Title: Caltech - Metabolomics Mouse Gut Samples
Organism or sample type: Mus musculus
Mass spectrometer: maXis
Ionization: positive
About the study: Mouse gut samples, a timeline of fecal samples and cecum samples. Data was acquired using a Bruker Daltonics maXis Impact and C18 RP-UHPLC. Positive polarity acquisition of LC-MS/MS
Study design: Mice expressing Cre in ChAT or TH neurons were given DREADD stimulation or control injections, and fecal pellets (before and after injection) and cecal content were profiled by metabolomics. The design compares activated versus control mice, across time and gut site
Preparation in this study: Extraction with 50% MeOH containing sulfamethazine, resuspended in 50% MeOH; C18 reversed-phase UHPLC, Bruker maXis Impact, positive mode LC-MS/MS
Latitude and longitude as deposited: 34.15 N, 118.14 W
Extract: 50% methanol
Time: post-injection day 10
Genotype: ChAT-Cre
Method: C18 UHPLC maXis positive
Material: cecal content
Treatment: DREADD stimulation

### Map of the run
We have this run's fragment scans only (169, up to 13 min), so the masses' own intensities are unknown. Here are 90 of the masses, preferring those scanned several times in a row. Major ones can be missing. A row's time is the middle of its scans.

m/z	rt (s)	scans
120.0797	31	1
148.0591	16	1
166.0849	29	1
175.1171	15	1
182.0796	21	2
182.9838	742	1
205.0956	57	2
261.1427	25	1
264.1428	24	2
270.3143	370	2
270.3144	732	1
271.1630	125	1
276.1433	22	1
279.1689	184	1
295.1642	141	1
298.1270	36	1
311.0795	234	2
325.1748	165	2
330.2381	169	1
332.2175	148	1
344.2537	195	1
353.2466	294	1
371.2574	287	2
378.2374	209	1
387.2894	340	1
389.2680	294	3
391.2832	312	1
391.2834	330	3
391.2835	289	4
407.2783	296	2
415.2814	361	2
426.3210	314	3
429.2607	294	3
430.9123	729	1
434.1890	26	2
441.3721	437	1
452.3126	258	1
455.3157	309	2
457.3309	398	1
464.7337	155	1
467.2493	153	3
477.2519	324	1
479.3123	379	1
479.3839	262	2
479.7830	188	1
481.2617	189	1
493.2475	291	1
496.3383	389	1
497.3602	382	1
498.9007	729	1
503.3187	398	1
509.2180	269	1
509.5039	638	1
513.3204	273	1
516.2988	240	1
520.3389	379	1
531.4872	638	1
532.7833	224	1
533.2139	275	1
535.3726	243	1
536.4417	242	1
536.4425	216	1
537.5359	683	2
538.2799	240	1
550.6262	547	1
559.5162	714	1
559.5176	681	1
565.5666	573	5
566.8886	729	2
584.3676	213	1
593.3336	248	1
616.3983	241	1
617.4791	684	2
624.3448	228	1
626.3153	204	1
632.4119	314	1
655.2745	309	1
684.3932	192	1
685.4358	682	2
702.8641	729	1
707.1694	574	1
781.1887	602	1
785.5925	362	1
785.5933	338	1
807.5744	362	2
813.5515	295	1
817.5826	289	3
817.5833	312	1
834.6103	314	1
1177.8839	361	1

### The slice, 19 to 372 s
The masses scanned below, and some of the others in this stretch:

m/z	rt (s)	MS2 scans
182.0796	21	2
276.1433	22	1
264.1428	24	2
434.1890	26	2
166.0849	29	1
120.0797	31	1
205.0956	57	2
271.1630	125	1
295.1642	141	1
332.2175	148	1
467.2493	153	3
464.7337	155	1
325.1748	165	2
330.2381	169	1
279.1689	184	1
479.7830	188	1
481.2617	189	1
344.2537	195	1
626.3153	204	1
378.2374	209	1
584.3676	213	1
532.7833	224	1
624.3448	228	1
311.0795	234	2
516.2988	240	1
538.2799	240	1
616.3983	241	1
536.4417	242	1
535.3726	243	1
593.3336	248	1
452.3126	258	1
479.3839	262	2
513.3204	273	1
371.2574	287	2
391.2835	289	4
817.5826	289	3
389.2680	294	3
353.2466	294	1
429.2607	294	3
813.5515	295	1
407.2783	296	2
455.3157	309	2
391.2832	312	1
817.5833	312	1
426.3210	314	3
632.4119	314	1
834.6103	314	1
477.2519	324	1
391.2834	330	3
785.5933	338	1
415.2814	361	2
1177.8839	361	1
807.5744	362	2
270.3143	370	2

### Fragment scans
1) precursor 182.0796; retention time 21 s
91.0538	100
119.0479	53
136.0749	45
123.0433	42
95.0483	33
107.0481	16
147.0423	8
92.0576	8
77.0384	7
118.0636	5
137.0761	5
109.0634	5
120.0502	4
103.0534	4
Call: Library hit: Tyrosine; C9H11NO3; [M+H]+; c1(CC(N)C(=O)O)ccc(O)cc1.
Annotated peaks: 147.0423 C9H7O2+ (loss of H2O + NH3) | 136.0749 C8H10NO+ tyrosine immonium | 123.0433 C7H7O2+ (loss of C2H5NO) | 119.0479 C8H7O+ (loss of CH5NO2) | 118.0636 C8H8N+ (loss of CH2O2 + H2O) | 109.0634 C7H9O+ from *Cc1ccc(O)cc1 | 107.0481 C7H7O+ hydroxybenzyl | 103.0534 C8H7+ (loss of CH5NO3) | 95.0483 C6H7O+ from *c1ccc(O)cc1 | 91.0538 C7H7+ benzyl/tropylium | 77.0384 C6H5+ phenyl

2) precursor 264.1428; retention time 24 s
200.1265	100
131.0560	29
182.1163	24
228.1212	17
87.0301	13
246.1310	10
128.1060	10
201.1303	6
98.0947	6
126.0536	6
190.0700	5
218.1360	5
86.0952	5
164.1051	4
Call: Likely formula C11H21NO6 ([M+H]+, ion C11H22NO6+).
Annotated peaks: 246.1310 C11H20NO5+ (loss of H2O) | 228.1212 C11H18NO4+ (loss of 2 H2O) | 218.1360 C10H20NO4+ (loss of CH2O2) | 200.1265 C10H18NO3+ (loss of CH2O2 + H2O) | 190.0700 C7H12NO5+ (loss of C4H10O) | 182.1163 C10H16NO2+ | 164.1051 C10H14NO+ | 128.1060 C7H14NO+ | 126.0536 C6H8NO2+ | 98.0947 C6H12N+ | 86.0952 C5H12N+
Candidates for C11H21NO6 [M+H]+, with the chance of each: CC(C)CC(NCC(=O)C(O)C(O)CO)C(=O)O, p=19% | CC(C)CC(NCC1(O)OCC(O)C1O)C(=O)O (in silico), p=16% | none of these, p=65%

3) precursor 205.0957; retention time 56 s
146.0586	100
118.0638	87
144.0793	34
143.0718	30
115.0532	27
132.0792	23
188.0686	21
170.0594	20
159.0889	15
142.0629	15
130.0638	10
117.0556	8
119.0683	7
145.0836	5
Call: [M+H]+, C11H12N2O2, NC(Cc1c[nH]c2ccccc12)C(=O)O, Tryptophan [level 2].
Annotated peaks: 188.0686 C11H10NO2+ (loss of NH3) | 170.0594 C11H8NO+ (loss of H2O + NH3) | 159.0889 C10H11N2+ tryptophan immonium | 146.0586 C9H8NO+ (loss of C2H5NO) | 144.0793 C10H10N+ (loss of CH3NO2) | 142.0629 C10H8N+ (loss of CH5NO2) | 132.0792 C9H10N+ from *Cc1c[nH]c2ccccc12 | 130.0638 C9H8N+ indolylmethyl (quinolinium) | 118.0638 C8H8N+ from *c1c[nH]c2ccccc12 | 115.0532 C9H7+ (loss of C2H6N2O2)

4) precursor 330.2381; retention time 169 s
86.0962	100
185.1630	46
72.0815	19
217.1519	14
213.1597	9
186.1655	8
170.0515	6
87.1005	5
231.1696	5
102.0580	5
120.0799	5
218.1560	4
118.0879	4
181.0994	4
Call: Likely formula C16H31N3O4 ([M+H]+, ion C16H32N3O4+).
Annotated peaks: 231.1696 C11H23N2O3+ (loss of C5H9NO) | 217.1519 C10H21N2O3+ | 213.1597 C11H21N2O2+ | 185.1630 C10H21N2O+ | 120.0799 C8H10N+ | 86.0962 C5H12N+ | 72.0815 C4H10N+
Candidates for C16H31N3O4 [M+H]+, with the chance of each: Leu-Val-Val, CC(C)CC(N)C(=O)NC(C(=O)NC(C(=O)O)C(C)C)C(C)C, p=11% | Ile-Val-Val, CCC(C)C(N)C(=O)NC(C(=O)NC(C(=O)O)C(C)C)C(C)C, p=5% | Val-Ile-Val, CCC(C)C(NC(=O)C(N)C(C)C)C(=O)NC(C(=O)O)C(C)C, p=5% | Val-Leu-Val, CC(C)CC(NC(=O)C(N)C(C)C)C(=O)NC(C(=O)O)C(C)C, p=3% | none of these, p=76%

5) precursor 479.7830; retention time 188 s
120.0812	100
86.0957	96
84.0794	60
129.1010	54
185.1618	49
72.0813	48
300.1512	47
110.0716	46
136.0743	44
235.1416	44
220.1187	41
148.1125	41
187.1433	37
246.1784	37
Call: By mass alone: 86.0957 C5H12N+, 84.0794 C5H10N+, 72.0813 C4H10N+. Often a marker: 86.0957 (leucine or isoleucine immonium), 84.0794 (lysine or pipecolate immonium); isomers are possible.

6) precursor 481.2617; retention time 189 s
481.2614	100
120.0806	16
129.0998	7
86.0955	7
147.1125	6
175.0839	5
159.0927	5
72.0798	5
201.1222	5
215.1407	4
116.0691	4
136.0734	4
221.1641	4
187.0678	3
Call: By mass alone: 116.0691 C5H10NO2+, 86.0955 C5H12N+, 72.0798 C4H10N+. Often a marker: 86.0955 (leucine or isoleucine immonium); isomers are possible.

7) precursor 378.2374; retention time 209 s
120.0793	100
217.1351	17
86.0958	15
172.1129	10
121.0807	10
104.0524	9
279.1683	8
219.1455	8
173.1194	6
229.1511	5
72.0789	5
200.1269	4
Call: Tentatively Phe-Leu-Val, CC(C)CC(NC(=O)C(N)Cc1ccccc1)C(=O)NC(C(=O)O)C(C)C or a related isomer (C20H31N3O4, [M+H]+).
Annotated peaks: 279.1683 C15H23N2O3+ (loss of C5H9NO) | 229.1511 C11H21N2O3+ | 219.1455 C13H19N2O+ | 200.1269 C10H18NO3+ | 120.0793 C8H10N+ | 86.0958 C5H12N+ | 72.0789 C4H10N+

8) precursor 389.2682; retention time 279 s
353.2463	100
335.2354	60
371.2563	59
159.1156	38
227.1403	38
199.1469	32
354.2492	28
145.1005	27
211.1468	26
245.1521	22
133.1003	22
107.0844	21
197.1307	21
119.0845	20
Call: Ion formula C24H37O4+; adduct and structure open.
Annotated peaks: 371.2563 C24H35O3+ (loss of H2O) | 353.2463 C24H33O2+ (loss of 2 H2O) | 335.2354 C24H31O+ (loss of 3 H2O) | 245.1521 C16H21O2+ | 227.1403 C16H19O+ | 211.1468 C16H19+ | 199.1469 C15H19+ | 197.1307 C15H17+ | 159.1156 C12H15+ | 145.1005 C11H13+ | 133.1003 C10H13+ | 119.0845 C9H11+ | 107.0844 C8H11+

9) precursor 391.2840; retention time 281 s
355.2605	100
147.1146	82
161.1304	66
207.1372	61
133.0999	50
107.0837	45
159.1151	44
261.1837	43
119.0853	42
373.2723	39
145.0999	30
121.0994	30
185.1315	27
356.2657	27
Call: cholic acid, C24H40O5, [M+H-H2O]+, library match (level 2). SMILES CC(CCC(=O)O)C1CCC2C3C(O)CC4CC(O)CCC4(C)C3CC(O)C12C.
Annotated peaks: 373.2723 C24H37O3+ (loss of H2O) | 355.2605 C24H35O2+ (loss of 2 H2O) | 261.1837 C17H25O2+ | 207.1372 C13H19O2+ | 185.1315 C14H17+ | 161.1304 C12H17+ | 159.1151 C12H15+ | 147.1146 C11H15+ | 145.0999 C11H13+ | 133.0999 C10H13+ | 121.0994 C9H13+ | 119.0853 C9H11+ | 107.0837 C8H11+

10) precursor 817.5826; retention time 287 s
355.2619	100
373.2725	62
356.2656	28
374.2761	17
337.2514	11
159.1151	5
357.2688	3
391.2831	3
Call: Comes out with scan 9, and together they fit one molecule, C24H40O5, as [M+H-H2O]+ there and [2M+H]+ here. That would make the ion C48H81O10+.
Annotated peaks: 373.2725 C24H37O3+ | 355.2619 C24H35O2+ | 337.2514 C24H33O+ | 159.1151 C12H15+

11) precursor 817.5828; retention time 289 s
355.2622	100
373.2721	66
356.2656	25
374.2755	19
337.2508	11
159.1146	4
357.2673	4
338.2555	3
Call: Elutes with scan 9, and together they fit one molecule, C24H40O5, as [M+H-H2O]+ there and [2M+H]+ here. The ion is then C48H81O10+.
Annotated peaks: 373.2721 C24H37O3+ | 355.2622 C24H35O2+ | 337.2508 C24H33O+ | 159.1146 C12H15+

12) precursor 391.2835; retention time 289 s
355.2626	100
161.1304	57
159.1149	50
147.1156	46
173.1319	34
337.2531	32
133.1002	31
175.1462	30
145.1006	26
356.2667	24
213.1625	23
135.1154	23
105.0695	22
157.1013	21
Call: Likely formula C24H38O4 ([M+H]+, ion C24H39O4+).
Annotated peaks: 355.2626 C24H35O2+ (loss of 2 H2O) | 337.2531 C24H33O+ (loss of 3 H2O) | 213.1625 C16H21+ | 175.1462 C13H19+ | 173.1319 C13H17+ | 161.1304 C12H17+ | 159.1149 C12H15+ | 157.1013 C12H13+ | 147.1156 C11H15+ | 145.1006 C11H13+ | 135.1154 C10H15+ | 133.1002 C10H13+ | 105.0695 C8H9+
Candidates, with the chance of each: CC(CCC(=O)O)C1CCC2C3CC(=O)C4CC(O)CCC4(C)C3CCC12C as [M+H]+, p=16% | 3beta,7beta-Dihydroxychol-5-en-24-oic Acid, CC(CCC(=O)O)C1CCC2C3C(O)C=C4CC(O)CCC4(C)C3CCC12C as [M+H]+, p=6% | Muricholic acid, CC(CCC(=O)O)C1CCC2C3C(O)C(O)C4CC(O)CCC4(C)C3CCC12C as [M+H-H2O]+, p=4% | 12alpha-hydroxy-3-oxo-5beta-cholan-24-oate, CC(CCC(=O)O)C1CCC2C3CCC4CC(=O)CCC4(C)C3CC(O)C12C as [M+H]+, p=4% | none of these, p=70%

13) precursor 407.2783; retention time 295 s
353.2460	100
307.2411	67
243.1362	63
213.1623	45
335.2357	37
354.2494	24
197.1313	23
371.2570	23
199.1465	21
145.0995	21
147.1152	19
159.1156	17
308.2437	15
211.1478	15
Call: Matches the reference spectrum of 3-alpha-7-beta-12-keto. Formula C24H38O5, ion [M+H]+, structure C1(O)CCC2(C)C(C1)CC(O)C1C2CC(=O)C2(C)C(C(C)CCC(=O)O)CCC12. Isomers are not excluded.
Annotated peaks: 371.2570 C24H35O3+ (loss of 2 H2O) | 353.2460 C24H33O2+ (loss of 3 H2O) | 335.2357 C24H31O+ | 307.2411 C23H31+ | 213.1623 C16H21+ | 211.1478 C16H19+ | 199.1465 C15H19+ | 197.1313 C15H17+ | 159.1156 C12H15+ | 147.1152 C11H15+ | 145.0995 C11H13+

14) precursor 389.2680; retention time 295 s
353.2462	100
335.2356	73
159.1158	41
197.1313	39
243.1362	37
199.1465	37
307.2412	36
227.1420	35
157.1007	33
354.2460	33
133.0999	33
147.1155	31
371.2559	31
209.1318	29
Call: Comes out with scan 13, and the two masses fit one molecule, C24H38O5, as [M+H]+ there and [M+H-H2O]+ here. The ion is then C24H37O4+.
Annotated peaks: 371.2559 C24H35O3+ (loss of H2O) | 353.2462 C24H33O2+ (loss of 2 H2O) | 335.2356 C24H31O+ (loss of 3 H2O) | 307.2412 C23H31+ | 243.1362 C16H19O2+ | 227.1420 C16H19O+ | 209.1318 C16H17+ | 199.1465 C15H19+ | 197.1313 C15H17+ | 159.1158 C12H15+ | 157.1007 C12H13+ | 147.1155 C11H15+ | 133.0999 C10H13+

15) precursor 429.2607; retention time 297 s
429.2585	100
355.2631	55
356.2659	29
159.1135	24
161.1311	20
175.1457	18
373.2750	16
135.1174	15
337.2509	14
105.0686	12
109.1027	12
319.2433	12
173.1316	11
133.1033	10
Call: Comes out with scan 13, and together they fit one molecule, C24H38O5, as [M+H]+ there and [M+Na]+ here. The ion is then C24H38NaO5+.
Annotated peaks: 429.2585 precursor | 355.2631 C24H35O2+ | 337.2509 C24H33O+ | 319.2433 C17H35O5+ | 173.1316 C13H17+ | 161.1311 C12H17+ | 105.0686 C8H9+

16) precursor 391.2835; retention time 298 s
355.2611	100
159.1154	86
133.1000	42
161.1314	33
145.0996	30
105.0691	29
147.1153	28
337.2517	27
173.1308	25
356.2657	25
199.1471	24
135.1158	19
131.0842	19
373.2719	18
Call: Ion formula C24H39O4+; adduct and structure open.
Annotated peaks: 373.2719 C24H37O3+ (loss of H2O) | 355.2611 C24H35O2+ (loss of 2 H2O) | 337.2517 C24H33O+ (loss of 3 H2O) | 199.1471 C15H19+ | 173.1308 C13H17+ | 161.1314 C12H17+ | 159.1154 C12H15+ | 147.1153 C11H15+ | 145.0996 C11H13+ | 135.1158 C10H15+ | 133.1000 C10H13+ | 131.0842 C10H11+ | 105.0691 C8H9+

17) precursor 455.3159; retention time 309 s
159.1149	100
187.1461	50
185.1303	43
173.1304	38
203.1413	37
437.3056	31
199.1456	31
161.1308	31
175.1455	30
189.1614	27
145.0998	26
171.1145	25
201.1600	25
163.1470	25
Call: Ion formula C29H43O4+; adduct and structure open.
Annotated peaks: 437.3056 C29H41O3+ (loss of H2O) | 203.1413 C14H19O+ | 201.1600 C15H21+ | 199.1456 C15H19+ | 189.1614 C14H21+ | 187.1461 C14H19+ | 185.1303 C14H17+ | 175.1455 C13H19+ | 173.1304 C13H17+ | 171.1145 C13H15+ | 163.1470 C12H19+ | 161.1308 C12H17+ | 159.1149 C12H15+ | 145.0998 C11H13+

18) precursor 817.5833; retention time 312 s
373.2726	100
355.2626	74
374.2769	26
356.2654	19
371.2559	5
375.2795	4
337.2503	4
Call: Ion formula C48H81O10+; adduct and structure open. Likely class: Steroids and steroid derivatives.
Annotated peaks: 373.2726 C24H37O3+ | 371.2559 C24H35O3+ | 355.2626 C24H35O2+

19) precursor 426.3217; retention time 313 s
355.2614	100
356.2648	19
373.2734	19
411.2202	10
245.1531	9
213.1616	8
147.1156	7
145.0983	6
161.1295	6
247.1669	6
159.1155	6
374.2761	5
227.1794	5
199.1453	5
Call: Level 3: C24H40O5 | [M+NH4]+ | cholic acid or isomer | CC(CCC(=O)O)C1CCC2C3C(O)CC4CC(O)CCC4(C)C3CC(O)C12C.
Annotated peaks: 373.2734 C24H37O3+ (loss of 2 H2O + NH3) | 355.2614 C24H35O2+ | 227.1794 C17H23+ | 213.1616 C16H21+ | 199.1453 C15H19+ | 161.1295 C12H17+ | 159.1155 C12H15+ | 147.1156 C11H15+ | 145.0983 C11H13+

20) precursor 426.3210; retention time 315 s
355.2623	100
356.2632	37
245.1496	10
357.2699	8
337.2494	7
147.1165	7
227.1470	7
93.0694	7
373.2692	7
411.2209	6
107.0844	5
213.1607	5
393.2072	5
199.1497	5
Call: cholic acid, CC(CCC(=O)O)C1CCC2C3C(O)CC4CC(O)CCC4(C)C3CC(O)C12C or a close isomer (C24H40O5, [M+NH4]+).
Annotated peaks: 373.2692 C24H37O3+ (loss of 2 H2O + NH3) | 355.2623 C24H35O2+ | 337.2494 C24H33O+ | 213.1607 C16H21+ | 147.1165 C11H15+ | 107.0844 C8H11+ | 93.0694 C7H9+
Candidates for C24H40O5 [M+NH4]+, with the chance of each: cholic acid, CC(CCC(=O)O)C1CCC2C3C(O)CC4CC(O)CCC4(C)C3CC(O)C12C, p=44% | Muricholic acid, CC(CCC(=O)O)C1CCC2C3C(O)C(O)C4CC(O)CCC4(C)C3CCC12C, p=10% | CC(CCC(=O)O)C1C(O)CC2C3C(O)CC4CCCCC4(C)C3CC(O)C21C, p=7% | CC(CCC(=O)O)C1CC(O)C2C3CCC4CC(O)CCC4(C)C3C(O)CC12C, p=5% | 1,3,12-Trihydroxycholan-24-oic acid, CC(CCC(=O)O)C1CCC2C3CCC4CC(O)CC(O)C4(C)C3CC(O)C12C, p=4% | none of these, p=30%

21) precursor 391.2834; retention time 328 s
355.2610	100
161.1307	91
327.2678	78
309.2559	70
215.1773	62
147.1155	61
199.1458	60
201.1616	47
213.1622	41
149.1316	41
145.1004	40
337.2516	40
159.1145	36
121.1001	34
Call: C24H38O4, seen as [M+H]+. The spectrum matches 12-Ketolithocholic acid, CC(CCC(=O)O)C1CCC2C3CCC4CC(O)CCC4(C)C3CC(=O)C12C (MSI level 2).
Annotated peaks: 355.2610 C24H35O2+ (loss of 2 H2O) | 337.2516 C24H33O+ (loss of 3 H2O) | 327.2678 C23H35O+ (loss of CH2O2 + H2O) | 309.2559 C23H33+ | 215.1773 C16H23+ | 213.1622 C16H21+ | 201.1616 C15H21+ | 199.1458 C15H19+ | 161.1307 C12H17+ | 159.1145 C12H15+ | 149.1316 C11H17+ | 147.1155 C11H15+ | 145.1004 C11H13+ | 121.1001 C9H13+

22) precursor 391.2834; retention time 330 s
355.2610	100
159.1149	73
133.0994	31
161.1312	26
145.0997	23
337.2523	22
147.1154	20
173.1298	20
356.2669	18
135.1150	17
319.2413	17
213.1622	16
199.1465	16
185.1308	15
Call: Likely formula C24H38O4 ([M+H]+, ion C24H39O4+). Likely class: Steroids and steroid derivatives.
Annotated peaks: 355.2610 C24H35O2+ (loss of 2 H2O) | 337.2523 C24H33O+ (loss of 3 H2O) | 319.2413 C24H31+ | 213.1622 C16H21+ | 199.1465 C15H19+ | 185.1308 C14H17+ | 173.1298 C13H17+ | 161.1312 C12H17+ | 159.1149 C12H15+ | 147.1154 C11H15+ | 145.0997 C11H13+ | 135.1150 C10H15+ | 133.0994 C10H13+
Candidates, with the chance of each: CC(CCC(=O)O)C1CCC2C3CC(=O)C4CC(O)CCC4(C)C3CCC12C as [M+H]+, p=16% | 3beta,7beta-Dihydroxychol-5-en-24-oic Acid, CC(CCC(=O)O)C1CCC2C3C(O)C=C4CC(O)CCC4(C)C3CCC12C as [M+H]+, p=6% | Muricholic acid, CC(CCC(=O)O)C1CCC2C3C(O)C(O)C4CC(O)CCC4(C)C3CCC12C as [M+H-H2O]+, p=4% | 12alpha-hydroxy-3-oxo-5beta-cholan-24-oate, CC(CCC(=O)O)C1CCC2C3CCC4CC(=O)CCC4(C)C3CC(O)C12C as [M+H]+, p=4% | none of these, p=70%

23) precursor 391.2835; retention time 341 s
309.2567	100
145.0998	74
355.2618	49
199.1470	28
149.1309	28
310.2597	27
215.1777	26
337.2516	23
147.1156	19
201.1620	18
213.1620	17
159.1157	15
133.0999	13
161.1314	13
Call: C24H38O4, seen as [M+H]+. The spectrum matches 12-Ketolithocholic acid, CC(CCC(=O)O)C1CCC2C3CCC4CC(O)CCC4(C)C3CC(=O)C12C (MSI level 2).
Annotated peaks: 355.2618 C24H35O2+ (loss of 2 H2O) | 337.2516 C24H33O+ (loss of 3 H2O) | 309.2567 C23H33+ | 215.1777 C16H23+ | 213.1620 C16H21+ | 201.1620 C15H21+ | 199.1470 C15H19+ | 161.1314 C12H17+ | 159.1157 C12H15+ | 149.1309 C11H17+ | 147.1156 C11H15+ | 145.0998 C11H13+ | 133.0999 C10H13+

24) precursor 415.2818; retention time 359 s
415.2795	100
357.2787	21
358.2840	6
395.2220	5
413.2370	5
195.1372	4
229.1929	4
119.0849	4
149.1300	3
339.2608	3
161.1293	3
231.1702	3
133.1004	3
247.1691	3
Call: Level 3: C24H40O4 | [M+Na]+ | Deoxycholic acid or isomer | CC(CCC(=O)O)C1CCC2C3CCC4CC(O)CCC4(C)C3CC(O)C12C Could also be Isodeoxycholic acid (CC(CCC(=O)O)C1CCC2C3C(O)CC4CCCCC4(C)C3CC(O)C12C).
Annotated peaks: 415.2795 precursor | 357.2787 C24H37O2+ | 339.2608 C22H36NaO+ (loss of C2H4O3) | 247.1691 C16H23O2+ | 195.1372 C12H19O2+ | 133.1004 C10H13+ | 119.0849 C9H11+

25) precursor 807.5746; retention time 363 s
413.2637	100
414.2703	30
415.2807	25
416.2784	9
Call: Appears at about the same time as scan 24, and the two masses fit one molecule, C24H40O4, as [M+Na]+ there and [2M+Na]+ here. That would make the ion C48H80NaO8+.
Candidates for C24H40O4 [2M+Na]+, with the chance of each: Deoxycholic acid, CC(CCC(=O)O)C1CCC2C3CCC4CC(O)CCC4(C)C3CC(O)C12C, p=16% | ChenoDeoxyCholic acid, CC(CCC(=O)O)C1CCC2C3C(O)CC4CC(O)CCC4(C)C3CCC12C, p=11% | Hyodeoxycholic acid, CC(CCC(=O)O)C1CCC2C3CC(O)C4CC(O)CCC4(C)C3CCC12C, p=7% | CC(CCC(=O)O)C1CCC2C3CCC4CC(O)CCC4(C)C3C(O)CC12C, p=4% | none of these, p=62%

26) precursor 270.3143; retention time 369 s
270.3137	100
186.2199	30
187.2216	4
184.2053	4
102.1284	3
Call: Ion formula C18H40N+; adduct and structure open. Likely class: Organonitrogen compounds.
Annotated peaks: 270.3137 precursor | 186.2199 C12H28N+ (loss of C6H12) | 184.2053 C12H26N+ (loss of C6H14) | 102.1284 C6H16N+

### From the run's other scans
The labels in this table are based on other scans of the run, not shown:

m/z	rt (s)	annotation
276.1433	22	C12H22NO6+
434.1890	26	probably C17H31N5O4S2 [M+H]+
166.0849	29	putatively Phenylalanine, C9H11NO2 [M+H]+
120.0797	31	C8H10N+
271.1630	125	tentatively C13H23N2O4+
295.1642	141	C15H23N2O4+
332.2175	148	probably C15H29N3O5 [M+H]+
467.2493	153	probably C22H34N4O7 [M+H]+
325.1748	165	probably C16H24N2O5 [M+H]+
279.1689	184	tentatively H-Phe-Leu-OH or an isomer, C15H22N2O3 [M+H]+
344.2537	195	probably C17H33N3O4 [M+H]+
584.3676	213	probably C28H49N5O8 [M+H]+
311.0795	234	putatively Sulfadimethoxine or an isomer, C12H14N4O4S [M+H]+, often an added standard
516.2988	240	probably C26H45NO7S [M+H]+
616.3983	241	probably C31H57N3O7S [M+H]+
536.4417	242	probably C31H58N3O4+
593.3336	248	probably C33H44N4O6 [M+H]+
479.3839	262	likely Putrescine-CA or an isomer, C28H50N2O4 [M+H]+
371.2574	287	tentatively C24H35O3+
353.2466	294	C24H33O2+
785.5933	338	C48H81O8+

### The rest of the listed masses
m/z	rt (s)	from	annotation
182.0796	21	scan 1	putatively Tyrosine, C9H11NO3 [M+H]+
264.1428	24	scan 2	probably C11H21NO6 [M+H]+
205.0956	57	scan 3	putatively Tryptophan, C11H12N2O2 [M+H]+
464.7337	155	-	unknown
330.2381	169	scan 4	probably C16H31N3O4 [M+H]+
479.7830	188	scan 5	unknown
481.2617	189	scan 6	unknown
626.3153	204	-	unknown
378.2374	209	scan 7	tentatively Phe-Leu-Val or an isomer, C20H31N3O4 [M+H]+
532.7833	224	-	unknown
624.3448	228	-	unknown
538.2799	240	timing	probably [M+Na]+ of the molecule that gives 516.2988 (C26H45NO7S)
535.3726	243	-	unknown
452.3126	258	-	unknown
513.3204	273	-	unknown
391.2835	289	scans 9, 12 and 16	putatively cholic acid, C24H40O5 [M+H-H2O]+
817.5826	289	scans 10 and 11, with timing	probably [2M+H]+ of the molecule that gives 391.2835 (putatively cholic acid)
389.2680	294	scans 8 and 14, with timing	probably [M+H-H2O]+ of the molecule that gives 407.2783 (putatively 3-alpha-7-beta-12-keto)
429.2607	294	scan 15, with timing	probably [M+Na]+ of the molecule that gives 407.2783 (putatively 3-alpha-7-beta-12-keto)
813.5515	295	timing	probably [2M+H]+ of the molecule that gives 407.2783 (putatively 3-alpha-7-beta-12-keto)
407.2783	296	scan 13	putatively 3-alpha-7-beta-12-keto, C24H38O5 [M+H]+
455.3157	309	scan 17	C29H43O4+
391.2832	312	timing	probably [M+H-H2O]+ of the molecule that gives 426.3210 (cholic acid or an isomer)
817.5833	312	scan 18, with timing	probably [2M+H]+ of the molecule that gives 426.3210 (cholic acid or an isomer)
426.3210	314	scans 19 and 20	cholic acid or an isomer, C24H40O5 [M+NH4]+
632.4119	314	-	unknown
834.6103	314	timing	probably [2M+NH4]+ of the molecule that gives 426.3210 (cholic acid or an isomer)
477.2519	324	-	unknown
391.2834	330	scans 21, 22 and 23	putatively 12-Ketolithocholic acid, C24H38O4 [M+H]+
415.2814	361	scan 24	tentatively Deoxycholic acid or an isomer, C24H40O4 [M+Na]+
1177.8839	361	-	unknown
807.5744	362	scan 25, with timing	probably [2M+Na]+ of the molecule that gives 415.2814 (tentatively Deoxycholic acid or an isomer)
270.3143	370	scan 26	C18H40N+

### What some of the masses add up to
- At 240 s, 2 masses probably come from one molecule, C26H45NO7S: 516.2988 [M+H]+ and 538.2799 [M+Na]+.
- At 289 s, 2 masses probably come from one molecule, putatively cholic acid (C24H40O5): 391.2835 [M+H-H2O]+ and 817.5826 [2M+H]+.
- At 296 s, 4 masses probably come from one molecule, putatively 3-alpha-7-beta-12-keto (C24H38O5): 407.2783 [M+H]+, 429.2607 [M+Na]+, 389.2680 [M+H-H2O]+ and 813.5515 [2M+H]+.
- At 314 s, 4 masses probably come from one molecule, cholic acid or an isomer (C24H40O5): 426.3210 [M+NH4]+, 391.2832 [M+H-H2O]+, 817.5833 [2M+H]+ and 834.6103 [2M+NH4]+.
- At 361 s, 2 masses probably come from one molecule, tentatively Deoxycholic acid or an isomer (C24H40O4): 415.2814 [M+Na]+ and 807.5744 [2M+Na]+.